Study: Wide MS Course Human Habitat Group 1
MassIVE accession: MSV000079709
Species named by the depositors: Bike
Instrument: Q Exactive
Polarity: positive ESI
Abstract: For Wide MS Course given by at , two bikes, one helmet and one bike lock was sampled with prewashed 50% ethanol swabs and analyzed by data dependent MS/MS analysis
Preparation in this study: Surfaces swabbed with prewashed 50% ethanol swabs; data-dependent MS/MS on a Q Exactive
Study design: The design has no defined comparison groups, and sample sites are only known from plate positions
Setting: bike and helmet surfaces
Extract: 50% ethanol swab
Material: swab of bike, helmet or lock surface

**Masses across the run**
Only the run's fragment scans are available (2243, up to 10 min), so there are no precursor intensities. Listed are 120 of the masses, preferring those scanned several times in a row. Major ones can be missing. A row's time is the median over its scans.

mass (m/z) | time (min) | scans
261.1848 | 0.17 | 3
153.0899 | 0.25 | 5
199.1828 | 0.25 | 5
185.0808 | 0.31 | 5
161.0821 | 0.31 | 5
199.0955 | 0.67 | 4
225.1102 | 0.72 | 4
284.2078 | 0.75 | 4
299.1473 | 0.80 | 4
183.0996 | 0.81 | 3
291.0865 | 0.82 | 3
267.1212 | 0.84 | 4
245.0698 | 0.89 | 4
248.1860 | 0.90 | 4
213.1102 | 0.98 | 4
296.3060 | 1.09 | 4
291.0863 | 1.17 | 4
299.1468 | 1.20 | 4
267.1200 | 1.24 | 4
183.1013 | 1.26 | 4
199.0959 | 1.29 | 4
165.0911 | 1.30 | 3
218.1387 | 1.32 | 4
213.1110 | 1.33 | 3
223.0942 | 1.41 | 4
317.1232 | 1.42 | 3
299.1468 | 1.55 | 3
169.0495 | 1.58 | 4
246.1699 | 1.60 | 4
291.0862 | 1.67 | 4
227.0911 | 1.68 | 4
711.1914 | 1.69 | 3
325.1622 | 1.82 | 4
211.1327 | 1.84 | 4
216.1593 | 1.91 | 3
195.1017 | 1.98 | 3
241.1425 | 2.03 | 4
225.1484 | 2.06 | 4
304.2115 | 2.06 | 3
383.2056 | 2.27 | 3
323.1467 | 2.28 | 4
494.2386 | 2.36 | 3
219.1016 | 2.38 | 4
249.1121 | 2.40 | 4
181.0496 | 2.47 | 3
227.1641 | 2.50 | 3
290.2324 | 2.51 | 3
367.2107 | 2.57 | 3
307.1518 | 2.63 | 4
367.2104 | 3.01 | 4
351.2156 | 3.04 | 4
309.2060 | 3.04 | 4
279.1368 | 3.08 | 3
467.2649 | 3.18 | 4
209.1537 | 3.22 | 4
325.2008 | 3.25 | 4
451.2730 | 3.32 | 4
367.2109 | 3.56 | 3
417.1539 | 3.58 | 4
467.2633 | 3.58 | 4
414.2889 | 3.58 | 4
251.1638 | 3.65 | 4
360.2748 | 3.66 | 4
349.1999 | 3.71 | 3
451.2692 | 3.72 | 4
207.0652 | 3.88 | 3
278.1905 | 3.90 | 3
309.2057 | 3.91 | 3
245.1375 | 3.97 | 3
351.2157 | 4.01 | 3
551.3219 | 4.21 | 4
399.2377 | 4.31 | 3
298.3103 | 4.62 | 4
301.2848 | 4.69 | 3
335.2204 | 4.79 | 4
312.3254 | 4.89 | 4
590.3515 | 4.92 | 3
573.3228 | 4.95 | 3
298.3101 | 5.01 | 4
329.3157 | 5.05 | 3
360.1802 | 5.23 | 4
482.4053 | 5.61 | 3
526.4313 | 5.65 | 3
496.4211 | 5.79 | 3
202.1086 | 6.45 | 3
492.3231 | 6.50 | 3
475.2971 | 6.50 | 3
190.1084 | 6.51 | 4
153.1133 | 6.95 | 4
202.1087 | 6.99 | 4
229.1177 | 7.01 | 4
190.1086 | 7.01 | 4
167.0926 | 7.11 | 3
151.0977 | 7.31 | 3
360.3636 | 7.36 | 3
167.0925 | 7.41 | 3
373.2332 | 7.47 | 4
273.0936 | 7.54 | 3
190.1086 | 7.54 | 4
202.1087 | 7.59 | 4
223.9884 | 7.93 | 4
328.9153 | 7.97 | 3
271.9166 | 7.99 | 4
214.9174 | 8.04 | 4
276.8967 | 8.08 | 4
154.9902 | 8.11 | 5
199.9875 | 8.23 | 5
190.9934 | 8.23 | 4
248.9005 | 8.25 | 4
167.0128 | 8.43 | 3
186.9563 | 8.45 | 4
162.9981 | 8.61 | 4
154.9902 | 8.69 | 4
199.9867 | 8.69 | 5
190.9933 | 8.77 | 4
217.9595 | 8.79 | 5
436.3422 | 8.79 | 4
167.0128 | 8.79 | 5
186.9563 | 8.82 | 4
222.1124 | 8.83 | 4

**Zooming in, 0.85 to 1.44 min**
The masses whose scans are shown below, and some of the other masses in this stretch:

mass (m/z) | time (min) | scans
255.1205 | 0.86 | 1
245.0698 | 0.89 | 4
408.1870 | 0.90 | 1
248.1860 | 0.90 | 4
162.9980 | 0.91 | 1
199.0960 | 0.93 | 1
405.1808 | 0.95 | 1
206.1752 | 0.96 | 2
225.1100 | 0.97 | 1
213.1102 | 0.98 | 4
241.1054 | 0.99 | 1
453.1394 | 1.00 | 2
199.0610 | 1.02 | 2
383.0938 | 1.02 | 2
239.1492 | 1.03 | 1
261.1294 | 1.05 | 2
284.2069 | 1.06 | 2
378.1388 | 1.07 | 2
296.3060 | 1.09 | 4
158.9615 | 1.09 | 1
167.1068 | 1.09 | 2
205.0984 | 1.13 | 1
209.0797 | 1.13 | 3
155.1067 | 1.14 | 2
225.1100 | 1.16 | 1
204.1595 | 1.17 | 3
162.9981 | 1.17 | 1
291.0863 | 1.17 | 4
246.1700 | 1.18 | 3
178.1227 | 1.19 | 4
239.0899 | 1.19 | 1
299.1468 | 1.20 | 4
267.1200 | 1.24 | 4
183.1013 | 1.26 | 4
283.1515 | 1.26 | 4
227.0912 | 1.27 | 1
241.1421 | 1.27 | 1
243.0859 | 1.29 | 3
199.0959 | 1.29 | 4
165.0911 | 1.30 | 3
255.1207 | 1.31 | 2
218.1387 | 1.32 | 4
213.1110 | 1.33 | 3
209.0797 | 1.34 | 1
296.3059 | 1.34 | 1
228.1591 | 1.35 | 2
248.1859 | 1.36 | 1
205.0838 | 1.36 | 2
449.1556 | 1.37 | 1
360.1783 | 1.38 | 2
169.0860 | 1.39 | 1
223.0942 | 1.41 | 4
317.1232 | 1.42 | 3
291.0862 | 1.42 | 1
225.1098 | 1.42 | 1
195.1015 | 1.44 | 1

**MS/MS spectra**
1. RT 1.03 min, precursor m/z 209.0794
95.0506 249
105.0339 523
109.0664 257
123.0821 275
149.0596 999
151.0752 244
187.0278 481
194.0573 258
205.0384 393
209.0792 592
Precursor loses C2H4O2 to 149.0596. No formula scored well. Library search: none.

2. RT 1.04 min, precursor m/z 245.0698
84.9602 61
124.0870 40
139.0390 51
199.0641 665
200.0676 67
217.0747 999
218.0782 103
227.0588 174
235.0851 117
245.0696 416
Likely metal adduct ion.

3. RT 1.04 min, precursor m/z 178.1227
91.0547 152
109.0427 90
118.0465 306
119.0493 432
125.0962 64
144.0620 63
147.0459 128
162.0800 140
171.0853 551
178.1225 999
Best ion formula, uncertain: C11H16NO+.

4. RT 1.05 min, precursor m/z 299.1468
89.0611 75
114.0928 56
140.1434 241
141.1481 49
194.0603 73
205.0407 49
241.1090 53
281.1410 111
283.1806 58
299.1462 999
Low-mass fragments fit 140.1434 C9H18N+. No formula scored well. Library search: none.

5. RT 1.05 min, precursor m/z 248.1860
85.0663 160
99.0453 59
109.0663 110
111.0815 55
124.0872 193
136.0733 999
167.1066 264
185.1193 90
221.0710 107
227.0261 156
Best ion formula, uncertain: C12H26NO4+.
Peak formulas, by exact mass: 167.1066 C10H15O2+ | 111.0815 C7H11O+

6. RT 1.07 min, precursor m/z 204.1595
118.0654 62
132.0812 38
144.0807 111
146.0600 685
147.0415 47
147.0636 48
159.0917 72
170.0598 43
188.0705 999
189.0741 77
Best ion formula, uncertain: C10H22NO3+. A better scan would help confirm this. Some main peaks are unassigned, so the spectrum may be mixed.

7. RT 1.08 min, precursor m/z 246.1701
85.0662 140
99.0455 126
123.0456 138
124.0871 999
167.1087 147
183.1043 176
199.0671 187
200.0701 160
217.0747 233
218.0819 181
Best ion formula, uncertain: C12H24NO4+. A better scan would help confirm this.

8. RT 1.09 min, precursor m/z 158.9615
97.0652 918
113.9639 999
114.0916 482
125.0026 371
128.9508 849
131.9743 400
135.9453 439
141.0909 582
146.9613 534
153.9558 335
Likely salt cluster ion.

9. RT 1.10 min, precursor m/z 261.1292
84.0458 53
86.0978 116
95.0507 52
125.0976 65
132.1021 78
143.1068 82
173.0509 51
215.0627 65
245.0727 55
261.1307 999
No formula scored well. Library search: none.

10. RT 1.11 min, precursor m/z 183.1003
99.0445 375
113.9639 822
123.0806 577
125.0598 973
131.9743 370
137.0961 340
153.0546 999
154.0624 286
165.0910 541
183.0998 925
Precursor loses H2O to 165.0910, CH2O2 to 137.0961. Low-mass fragments fit 125.0598 C7H9O2+, 99.0445 C5H7O2+. No formula scored well. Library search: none.

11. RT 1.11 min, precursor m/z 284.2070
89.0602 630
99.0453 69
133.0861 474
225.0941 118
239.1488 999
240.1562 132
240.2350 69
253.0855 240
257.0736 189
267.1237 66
C12H30NO6+; most likely C12H26O6 as [M+NH4]+. No structure assigned. A better scan would help confirm this.
Candidates for C12H26O6 [M+NH4]+, with the chance of each: 3,6,9,12,15-Pentaoxaheptadecan-1-ol, CCOCCOCCOCCOCCOCCO 0.25 | not listed 0.75
Peak formulas, by exact mass: 239.1488 C10H23O6+ (C2H7N lost) | 133.0861 C6H13O3+ | 89.0602 C4H9O2+

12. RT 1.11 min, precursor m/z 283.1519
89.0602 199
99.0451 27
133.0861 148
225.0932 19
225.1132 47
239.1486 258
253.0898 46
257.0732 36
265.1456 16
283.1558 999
Low-mass fragments fit 133.0861 C6H13O3+, 89.0602 C4H9O2+. No formula scored well. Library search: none.

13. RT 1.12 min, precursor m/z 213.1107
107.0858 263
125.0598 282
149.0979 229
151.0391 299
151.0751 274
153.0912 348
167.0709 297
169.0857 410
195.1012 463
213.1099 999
Precursor loses H2O to 195.1012. Low-mass fragments fit 167.0709 C9H11O3+, 125.0598 C7H9O2+, 107.0858 C8H11+. No formula scored well. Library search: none.

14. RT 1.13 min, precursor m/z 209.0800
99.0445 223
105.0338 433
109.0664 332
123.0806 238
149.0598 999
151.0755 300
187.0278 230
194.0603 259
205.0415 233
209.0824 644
Ion formula C11H13O4+; adduct and structure open. A better scan would help confirm this.

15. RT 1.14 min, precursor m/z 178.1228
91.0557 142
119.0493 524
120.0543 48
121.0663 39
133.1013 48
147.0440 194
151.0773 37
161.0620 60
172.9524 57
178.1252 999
Precursor loses C3H9N to 119.0493. Low-mass fragments fit 133.1013 C10H13+. No formula scored well. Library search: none.

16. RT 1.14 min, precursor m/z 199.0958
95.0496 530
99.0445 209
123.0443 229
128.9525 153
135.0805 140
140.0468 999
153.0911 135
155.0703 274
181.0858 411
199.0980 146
C10H15O4+; most likely C10H14O4 as [M+H]+. No structure assigned. A better scan would help confirm this.
Peak formulas, by exact mass: 199.0980 C10H15O4+ precursor | 181.0858 C10H13O3+ (H2O lost) | 155.0703 C8H11O3+ (C2H4O lost) | 153.0911 C9H13O2+ (CH2O2 lost) | 140.0468 C7H8O3+• | 123.0443 C7H7O2+ (C3H8O2 lost) | 99.0445 C5H7O2+ (C5H8O2 lost) | 95.0496 C6H7O+ (C4H8O3 lost)

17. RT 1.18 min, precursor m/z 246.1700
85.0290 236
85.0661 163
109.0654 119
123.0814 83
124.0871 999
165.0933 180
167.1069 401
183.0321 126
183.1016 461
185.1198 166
Best ion formula, uncertain: C12H24NO4+.

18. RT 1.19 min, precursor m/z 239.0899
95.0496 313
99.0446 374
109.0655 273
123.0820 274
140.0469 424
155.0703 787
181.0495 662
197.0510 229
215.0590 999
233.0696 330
Best ion formula, uncertain: C12H15O5+. A better scan would help confirm this. Some main peaks are unassigned, so the spectrum may be mixed.

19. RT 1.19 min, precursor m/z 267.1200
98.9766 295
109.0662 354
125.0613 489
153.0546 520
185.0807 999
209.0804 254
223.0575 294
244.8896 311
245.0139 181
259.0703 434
No formula scored well. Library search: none.

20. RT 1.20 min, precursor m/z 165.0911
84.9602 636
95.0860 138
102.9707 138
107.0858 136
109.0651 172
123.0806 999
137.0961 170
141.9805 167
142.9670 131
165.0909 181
C10H13O2+; most likely C10H12O2 as [M+H]+. No structure assigned.
Peak formulas, by exact mass: 165.0909 C10H13O2+ precursor | 137.0961 C9H13O+ (CO lost) | 109.0651 C7H9O+ (C3H4O lost) | 107.0858 C8H11+ (C2H2O2 lost) | 95.0860 C7H11+ (C3H2O2 lost)

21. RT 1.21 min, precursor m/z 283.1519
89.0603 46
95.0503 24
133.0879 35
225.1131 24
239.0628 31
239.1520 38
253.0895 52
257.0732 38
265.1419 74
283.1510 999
Best ion formula, uncertain: C13H24NaO5+. A better scan would help confirm this.

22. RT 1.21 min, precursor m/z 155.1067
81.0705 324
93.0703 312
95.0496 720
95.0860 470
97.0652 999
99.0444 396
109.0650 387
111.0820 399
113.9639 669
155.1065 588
C9H15O2+; most likely C9H14O2 as [M+H]+. No structure assigned.
Peak formulas, by exact mass: 155.1065 C9H15O2+ precursor | 109.0650 C7H9O+ (C2H6O lost) | 99.0444 C5H7O2+ (C4H8 lost) | 97.0652 C6H9O+ (C3H6O lost) | 95.0860 C7H11+ (C2H4O2 lost) | 95.0496 C6H7O+ (C3H8O lost) | 93.0703 C7H9+ (C2H6O2 lost) | 81.0705 C6H9+ (C3H6O2 lost)

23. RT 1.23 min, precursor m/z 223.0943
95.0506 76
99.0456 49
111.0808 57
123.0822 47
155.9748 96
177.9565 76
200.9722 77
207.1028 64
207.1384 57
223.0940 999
Best ion formula, uncertain: C10H16NaO4+. A better scan would help confirm this.

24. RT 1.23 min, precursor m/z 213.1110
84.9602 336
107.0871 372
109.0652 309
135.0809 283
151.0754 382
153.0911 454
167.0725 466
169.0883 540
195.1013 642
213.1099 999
Precursor loses H2O to 195.1013, C2H4O2 to 153.0911. Low-mass fragments fit 109.0652 C7H9O+. No formula scored well. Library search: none.

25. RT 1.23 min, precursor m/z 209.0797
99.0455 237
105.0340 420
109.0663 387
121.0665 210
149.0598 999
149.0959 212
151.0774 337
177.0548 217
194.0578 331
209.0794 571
Precursor loses CH4O to 177.0548, C2H4O2 to 149.0598. No formula scored well. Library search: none.

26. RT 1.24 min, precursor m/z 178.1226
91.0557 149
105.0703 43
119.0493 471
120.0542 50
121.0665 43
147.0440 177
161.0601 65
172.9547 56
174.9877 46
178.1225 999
Ion formula C11H16NO+; adduct and structure open.

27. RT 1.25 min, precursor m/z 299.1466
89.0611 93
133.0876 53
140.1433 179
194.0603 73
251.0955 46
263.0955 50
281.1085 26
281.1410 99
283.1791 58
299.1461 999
Low-mass fragments fit 140.1433 C9H18N+. No formula scored well. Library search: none.

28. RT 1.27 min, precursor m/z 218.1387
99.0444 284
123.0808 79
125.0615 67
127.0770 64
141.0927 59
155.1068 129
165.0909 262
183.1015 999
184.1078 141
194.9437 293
C10H20NO4+; most likely C10H16O4 as [M+NH4]+. No structure assigned. A better scan would help confirm this.
Peak formulas, by exact mass: 183.1015 C10H15O3+ (H2O + NH3 lost) | 165.0909 C10H13O2+ (2 H2O + NH3 lost) | 155.1068 C9H15O2+ (CH5NO2 lost) | 99.0444 C5H7O2+ (C5H13NO2 lost)

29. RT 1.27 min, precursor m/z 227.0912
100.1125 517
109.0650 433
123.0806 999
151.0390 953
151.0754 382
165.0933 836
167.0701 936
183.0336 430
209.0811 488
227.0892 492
Ion formula C11H15O5+; adduct and structure open.

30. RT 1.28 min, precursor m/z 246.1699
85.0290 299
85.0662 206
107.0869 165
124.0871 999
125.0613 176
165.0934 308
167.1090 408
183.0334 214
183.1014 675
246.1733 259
Best ion formula, uncertain: C12H24NO4+.

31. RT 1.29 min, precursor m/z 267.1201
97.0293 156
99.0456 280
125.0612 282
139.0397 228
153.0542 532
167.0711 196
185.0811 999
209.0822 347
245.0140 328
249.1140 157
Low-mass fragments fit 97.0293 C5H5O2+. No formula scored well. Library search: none.

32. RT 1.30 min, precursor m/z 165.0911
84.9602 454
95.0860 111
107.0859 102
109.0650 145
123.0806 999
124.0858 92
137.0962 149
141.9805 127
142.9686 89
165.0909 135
Comes out with scan 28, and together they fit one molecule, C10H16O4, as [M+NH4]+ there and [M+H-2H2O]+ here. That would make the ion C10H13O2+.
Peak formulas, by exact mass: 165.0909 C10H13O2+ precursor | 137.0962 C9H13O+ (CO lost) | 109.0650 C7H9O+ (C3H4O lost) | 107.0859 C8H11+ (C2H2O2 lost) | 95.0860 C7H11+ (C3H2O2 lost)

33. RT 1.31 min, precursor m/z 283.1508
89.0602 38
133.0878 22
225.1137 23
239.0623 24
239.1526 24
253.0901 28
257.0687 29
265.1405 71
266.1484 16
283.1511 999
Best ion formula, uncertain: C13H24NaO5+. A better scan would help confirm this.

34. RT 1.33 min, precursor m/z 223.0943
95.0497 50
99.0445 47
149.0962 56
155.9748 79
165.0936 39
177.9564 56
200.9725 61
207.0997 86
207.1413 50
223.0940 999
Best ion formula, uncertain: C10H16NaO4+. A better scan would help confirm this.

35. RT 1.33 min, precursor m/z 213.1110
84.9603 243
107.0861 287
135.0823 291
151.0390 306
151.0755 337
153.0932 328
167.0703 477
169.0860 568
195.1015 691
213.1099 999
Precursor loses H2O to 195.1015, C2H6O to 167.0703. Low-mass fragments fit 107.0861 C8H11+. No formula scored well. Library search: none.

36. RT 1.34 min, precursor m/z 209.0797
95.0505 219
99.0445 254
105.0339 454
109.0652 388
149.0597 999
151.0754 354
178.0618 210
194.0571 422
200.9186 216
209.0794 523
Precursor loses C2H4O2 to 149.0597. Formula candidates: C11H13O4+, score 0.86. Assuming C11H13O4+: assigned ions: 151.0754 C9H11O2+, 149.0597 C9H9O2+, 109.0652 C7H9O+, 105.0339 C7H5O+, 99.0445 C5H7O2+. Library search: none.

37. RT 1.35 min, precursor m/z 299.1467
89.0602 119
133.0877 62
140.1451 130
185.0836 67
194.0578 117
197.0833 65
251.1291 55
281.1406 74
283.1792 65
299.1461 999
Low-mass fragments fit 89.0602 C4H9O2+. No formula scored well. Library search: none.

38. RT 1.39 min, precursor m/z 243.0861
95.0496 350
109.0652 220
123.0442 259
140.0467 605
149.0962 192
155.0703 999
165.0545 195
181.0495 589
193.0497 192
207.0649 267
[M+H]+ of C11H14O6; best candidate, uncertain: 2,3-dihydroxy-1-(4-hydroxy-3,5-dimethoxyphenyl)propan-1-one, COc1cc(C(=O)C(O)CO)cc(OC)c1O.
Candidates for C11H14O6 [M+H]+, with the chance of each: 2,3-dihydroxy-1-(4-hydroxy-3,5-dimethoxyphenyl)propan-1-one, COc1cc(C(=O)C(O)CO)cc(OC)c1O 0.59 | methyl 2-hydroxy-2-(4-hydroxy-3,5-dimethoxyphenyl)acetate, COC(=O)C(O)c1cc(OC)c(O)c(OC)c1 0.03 | not listed 0.38
Peak formulas, by exact mass: 207.0649 C11H11O4+ (2 H2O lost) | 193.0497 C10H9O4+ | 181.0495 C9H9O4+ (C2H6O2 lost) | 165.0545 C9H9O3+ (C2H6O3 lost) | 155.0703 C8H11O3+ (C3H4O3 lost) | 140.0467 C7H8O3+• | 123.0442 C7H7O2+ (C4H8O4 lost) | 109.0652 C7H9O+ (C4H6O5 lost) | 95.0496 C6H7O+ (C5H8O5 lost)

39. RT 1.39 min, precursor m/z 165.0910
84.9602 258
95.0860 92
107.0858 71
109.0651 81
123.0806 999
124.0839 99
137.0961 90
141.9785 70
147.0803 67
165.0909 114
Elutes with scan 28, and the two masses fit one molecule, C10H16O4, as [M+NH4]+ there and [M+H-2H2O]+ here. The ion is then C10H13O2+.
Peak formulas, by exact mass: 165.0909 C10H13O2+ precursor | 147.0803 C10H11O+ (H2O lost) | 137.0961 C9H13O+ (CO lost) | 109.0651 C7H9O+ (C3H4O lost) | 107.0858 C8H11+ (C2H2O2 lost) | 95.0860 C7H11+ (C3H2O2 lost)

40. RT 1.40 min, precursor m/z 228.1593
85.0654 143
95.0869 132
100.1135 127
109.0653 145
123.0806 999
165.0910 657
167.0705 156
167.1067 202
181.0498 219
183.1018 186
C12H22NO3+; most likely C12H18O3 as [M+NH4]+. No structure assigned. A better scan would help confirm this.
Peak formulas, by exact mass: 183.1018 C10H15O3+ (C2H7N lost) | 167.1067 C10H15O2+ (C2H7NO lost) | 165.0910 C10H13O2+ | 109.0653 C7H9O+ (C5H13NO2 lost) | 85.0654 C5H9O+ (C7H13NO2 lost)

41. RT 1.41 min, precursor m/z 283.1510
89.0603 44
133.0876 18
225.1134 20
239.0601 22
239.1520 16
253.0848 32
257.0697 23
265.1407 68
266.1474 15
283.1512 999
Best ion formula, uncertain: C13H24NaO5+. A better scan would help confirm this.

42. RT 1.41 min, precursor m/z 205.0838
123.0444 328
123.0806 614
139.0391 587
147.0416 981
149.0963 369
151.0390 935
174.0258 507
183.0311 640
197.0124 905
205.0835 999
C10H14NaO3+; most likely C10H14O3 as [M+Na]+. No structure assigned.

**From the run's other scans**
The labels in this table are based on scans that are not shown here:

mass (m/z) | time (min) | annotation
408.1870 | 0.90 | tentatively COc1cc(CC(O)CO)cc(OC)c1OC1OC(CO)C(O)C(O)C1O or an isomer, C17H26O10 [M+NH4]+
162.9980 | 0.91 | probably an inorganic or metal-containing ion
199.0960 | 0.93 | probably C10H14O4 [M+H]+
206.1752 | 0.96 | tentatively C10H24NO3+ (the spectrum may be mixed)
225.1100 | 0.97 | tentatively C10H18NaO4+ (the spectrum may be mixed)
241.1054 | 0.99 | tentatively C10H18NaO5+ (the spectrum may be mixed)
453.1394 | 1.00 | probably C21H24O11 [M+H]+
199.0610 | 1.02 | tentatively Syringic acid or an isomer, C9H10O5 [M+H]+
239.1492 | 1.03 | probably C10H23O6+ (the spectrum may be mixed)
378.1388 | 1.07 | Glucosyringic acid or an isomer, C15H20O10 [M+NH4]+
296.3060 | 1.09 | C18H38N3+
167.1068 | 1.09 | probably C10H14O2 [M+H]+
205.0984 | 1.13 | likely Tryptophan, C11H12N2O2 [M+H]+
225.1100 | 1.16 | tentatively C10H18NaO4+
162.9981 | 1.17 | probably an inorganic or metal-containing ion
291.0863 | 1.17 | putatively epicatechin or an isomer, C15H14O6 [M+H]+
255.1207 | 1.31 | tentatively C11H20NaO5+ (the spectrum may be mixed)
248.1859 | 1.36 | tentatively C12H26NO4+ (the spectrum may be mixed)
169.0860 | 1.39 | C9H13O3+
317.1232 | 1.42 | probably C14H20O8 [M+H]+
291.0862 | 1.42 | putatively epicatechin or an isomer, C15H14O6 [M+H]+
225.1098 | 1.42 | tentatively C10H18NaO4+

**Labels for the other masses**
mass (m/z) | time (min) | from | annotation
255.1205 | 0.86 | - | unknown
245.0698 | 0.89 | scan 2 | probably a metal adduct ion
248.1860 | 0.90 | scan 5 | tentatively C12H26NO4+
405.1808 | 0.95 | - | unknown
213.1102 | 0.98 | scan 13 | unknown
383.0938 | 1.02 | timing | probably [M+Na]+ of the molecule that gives 378.1388 (Glucosyringic acid or an isomer)
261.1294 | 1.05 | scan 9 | unknown
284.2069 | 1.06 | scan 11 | probably C12H26O6 [M+NH4]+
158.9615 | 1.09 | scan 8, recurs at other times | probably a salt cluster ion (perhaps background, or a peak's tail)
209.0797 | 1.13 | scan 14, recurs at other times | probably C11H13O4+ (perhaps background, or a peak's tail)
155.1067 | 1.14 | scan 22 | probably C9H14O2 [M+H]+
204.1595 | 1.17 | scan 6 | tentatively C10H22NO3+ (the spectrum may be mixed)
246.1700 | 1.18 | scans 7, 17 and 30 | tentatively C12H24NO4+
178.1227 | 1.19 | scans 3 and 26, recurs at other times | tentatively C11H16NO+ (perhaps background, or a peak's tail)
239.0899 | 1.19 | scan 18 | tentatively C12H15O5+ (the spectrum may be mixed)
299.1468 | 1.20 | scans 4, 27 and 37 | unknown
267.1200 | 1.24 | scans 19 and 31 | unknown
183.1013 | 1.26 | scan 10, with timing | probably [M+H-H2O]+ of the molecule that gives 218.1387 (C10H16O4)
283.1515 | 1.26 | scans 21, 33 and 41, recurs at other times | tentatively C13H24NaO5+ (perhaps background, or a peak's tail)
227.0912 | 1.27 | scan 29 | probably C11H15O5+
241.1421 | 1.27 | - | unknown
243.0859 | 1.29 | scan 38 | tentatively 2,3-dihydroxy-1-(4-hydroxy-3,5-dimethoxyphenyl)propan-1-one, C11H14O6 [M+H]+
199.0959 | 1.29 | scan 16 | probably C10H14O4 [M+H]+
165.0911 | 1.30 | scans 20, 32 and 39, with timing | probably [M+H-2H2O]+ of the molecule that gives 218.1387 (C10H16O4)
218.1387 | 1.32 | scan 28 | probably C10H16O4 [M+NH4]+
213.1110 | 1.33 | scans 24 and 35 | unknown
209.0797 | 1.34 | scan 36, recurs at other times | unknown (perhaps background, or a peak's tail)
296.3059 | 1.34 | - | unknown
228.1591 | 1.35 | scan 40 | probably C12H18O3 [M+NH4]+
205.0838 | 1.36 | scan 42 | probably C10H14O3 [M+Na]+
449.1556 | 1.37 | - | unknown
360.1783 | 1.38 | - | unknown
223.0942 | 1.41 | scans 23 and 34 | tentatively C10H16NaO4+
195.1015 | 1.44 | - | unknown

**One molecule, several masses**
- At 1.07 min, 2 masses probably come from one molecule, Glucosyringic acid or an isomer (C15H20O10): 378.1388 [M+NH4]+ and 383.0938 [M+Na]+.
- At 1.32 min, 3 masses probably come from one molecule, C10H16O4: 218.1387 [M+NH4]+, 183.1013 [M+H-H2O]+ and 165.0911 [M+H-2H2O]+.